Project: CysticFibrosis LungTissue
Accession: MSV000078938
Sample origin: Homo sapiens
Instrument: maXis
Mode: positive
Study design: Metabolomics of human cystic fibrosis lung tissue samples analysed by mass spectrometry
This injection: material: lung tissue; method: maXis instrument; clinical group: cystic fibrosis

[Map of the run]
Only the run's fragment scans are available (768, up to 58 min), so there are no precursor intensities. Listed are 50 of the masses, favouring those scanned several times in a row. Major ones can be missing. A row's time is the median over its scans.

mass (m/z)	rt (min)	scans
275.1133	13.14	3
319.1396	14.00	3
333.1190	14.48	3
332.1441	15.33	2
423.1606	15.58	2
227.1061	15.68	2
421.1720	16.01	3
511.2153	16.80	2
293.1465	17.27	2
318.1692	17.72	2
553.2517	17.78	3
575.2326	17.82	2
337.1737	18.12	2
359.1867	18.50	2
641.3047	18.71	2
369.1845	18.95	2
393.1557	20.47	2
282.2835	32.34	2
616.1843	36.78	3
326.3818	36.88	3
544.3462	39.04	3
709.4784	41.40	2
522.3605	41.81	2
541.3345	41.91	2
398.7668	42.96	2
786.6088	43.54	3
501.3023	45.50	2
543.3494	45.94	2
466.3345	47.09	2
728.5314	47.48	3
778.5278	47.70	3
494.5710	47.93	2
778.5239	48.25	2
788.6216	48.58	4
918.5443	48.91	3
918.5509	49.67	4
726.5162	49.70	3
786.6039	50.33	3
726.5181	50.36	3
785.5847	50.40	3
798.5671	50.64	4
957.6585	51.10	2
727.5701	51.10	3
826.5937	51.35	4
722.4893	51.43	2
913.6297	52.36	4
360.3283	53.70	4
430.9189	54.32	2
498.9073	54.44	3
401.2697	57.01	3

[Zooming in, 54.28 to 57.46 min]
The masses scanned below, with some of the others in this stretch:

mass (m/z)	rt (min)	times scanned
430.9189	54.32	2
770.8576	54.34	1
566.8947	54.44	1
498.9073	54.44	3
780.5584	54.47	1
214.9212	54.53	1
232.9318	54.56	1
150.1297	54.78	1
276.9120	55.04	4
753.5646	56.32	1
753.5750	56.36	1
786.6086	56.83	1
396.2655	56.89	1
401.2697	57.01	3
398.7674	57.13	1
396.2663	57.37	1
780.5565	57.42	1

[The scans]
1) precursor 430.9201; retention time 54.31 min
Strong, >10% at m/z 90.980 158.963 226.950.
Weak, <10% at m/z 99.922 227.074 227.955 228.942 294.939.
Reads as inorganic or metal-containing ion. Estimated probability 0.80.

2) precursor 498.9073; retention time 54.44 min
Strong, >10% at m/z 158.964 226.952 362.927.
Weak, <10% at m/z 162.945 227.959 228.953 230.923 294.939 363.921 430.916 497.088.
Reads as inorganic or metal-containing ion. Estimated probability 0.80.

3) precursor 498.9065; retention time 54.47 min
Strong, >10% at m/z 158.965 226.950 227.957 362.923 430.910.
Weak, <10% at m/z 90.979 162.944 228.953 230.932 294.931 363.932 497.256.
Reads as inorganic or metal-containing ion. Estimated probability 0.80.

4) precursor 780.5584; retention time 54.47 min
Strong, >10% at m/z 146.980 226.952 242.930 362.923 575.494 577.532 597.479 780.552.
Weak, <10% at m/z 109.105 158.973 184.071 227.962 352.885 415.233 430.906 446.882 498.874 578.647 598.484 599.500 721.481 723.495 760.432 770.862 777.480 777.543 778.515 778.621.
Ion formula probably C42H80NNaO8P+. A better scan would help confirm this.

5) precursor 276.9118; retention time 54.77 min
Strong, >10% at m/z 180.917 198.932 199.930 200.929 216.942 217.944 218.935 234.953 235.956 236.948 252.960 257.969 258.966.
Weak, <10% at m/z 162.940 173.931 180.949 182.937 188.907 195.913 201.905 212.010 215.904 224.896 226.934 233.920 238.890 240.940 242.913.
Reads as inorganic or metal-containing ion. Estimated probability 0.80.

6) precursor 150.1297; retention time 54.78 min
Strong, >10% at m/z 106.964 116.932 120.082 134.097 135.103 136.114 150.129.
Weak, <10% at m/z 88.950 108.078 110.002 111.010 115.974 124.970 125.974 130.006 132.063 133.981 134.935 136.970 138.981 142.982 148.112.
Ion formula probably C10H16N+. Estimated probability 0.64.
Fragment ions: 150.129 = C10H16N+ precursor | 136.114 = C9H14N+ (CH2 lost) | 134.097 = C9H12N+ (CH4 lost) | 120.082 = C8H10N+ (C2H6 lost)

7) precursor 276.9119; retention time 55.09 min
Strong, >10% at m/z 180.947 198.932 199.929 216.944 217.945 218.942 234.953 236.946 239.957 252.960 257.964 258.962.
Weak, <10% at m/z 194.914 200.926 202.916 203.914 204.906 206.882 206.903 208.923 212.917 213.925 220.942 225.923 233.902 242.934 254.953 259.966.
Reads as inorganic or metal-containing ion. Estimated probability 0.80.

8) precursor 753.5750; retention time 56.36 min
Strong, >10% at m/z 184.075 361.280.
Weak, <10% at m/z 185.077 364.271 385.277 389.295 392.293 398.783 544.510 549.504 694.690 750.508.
Tentatively the lipid PS O-33:0 (C39H78NO9P, [M+NH4]+). Estimated probability 0.53.
Fragment ions: 549.504 = C32H70O4P+ | 544.510 = C36H66NO2+ | 364.271 = C18H38NO6+

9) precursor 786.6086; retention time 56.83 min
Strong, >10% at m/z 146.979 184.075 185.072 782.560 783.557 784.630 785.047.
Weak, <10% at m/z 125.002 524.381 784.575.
The ion is C44H85NO8P+. Estimated probability 1.00. Likely class: Glycerophospholipids.
Fragment ions: 524.381 = C30H55NO4P+

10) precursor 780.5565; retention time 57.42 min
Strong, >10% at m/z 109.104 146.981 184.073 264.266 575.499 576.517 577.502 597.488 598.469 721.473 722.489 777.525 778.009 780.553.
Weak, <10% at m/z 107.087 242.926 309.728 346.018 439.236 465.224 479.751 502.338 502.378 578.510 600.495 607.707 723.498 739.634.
Ion formula probably C44H79NO8P+.

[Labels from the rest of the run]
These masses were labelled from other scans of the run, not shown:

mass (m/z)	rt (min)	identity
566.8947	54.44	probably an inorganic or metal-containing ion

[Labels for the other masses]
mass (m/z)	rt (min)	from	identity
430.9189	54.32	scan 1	probably an inorganic or metal-containing ion
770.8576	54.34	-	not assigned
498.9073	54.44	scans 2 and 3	probably an inorganic or metal-containing ion
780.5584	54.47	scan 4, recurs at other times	tentatively C42H80NNaO8P+ (perhaps background, or a peak's tail)
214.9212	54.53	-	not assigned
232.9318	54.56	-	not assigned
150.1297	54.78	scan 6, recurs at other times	tentatively C10H16N+ (perhaps background, or a peak's tail)
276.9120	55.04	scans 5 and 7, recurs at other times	probably an inorganic or metal-containing ion (perhaps background, or a peak's tail)
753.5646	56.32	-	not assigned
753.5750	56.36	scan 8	tentatively PS O-33:0, C39H78NO9P [M+NH4]+
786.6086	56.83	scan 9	C44H85NO8P+
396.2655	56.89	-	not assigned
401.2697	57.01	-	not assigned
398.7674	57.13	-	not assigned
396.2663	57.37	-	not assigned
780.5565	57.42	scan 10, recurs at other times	tentatively C44H79NO8P+ (perhaps background, or a peak's tail)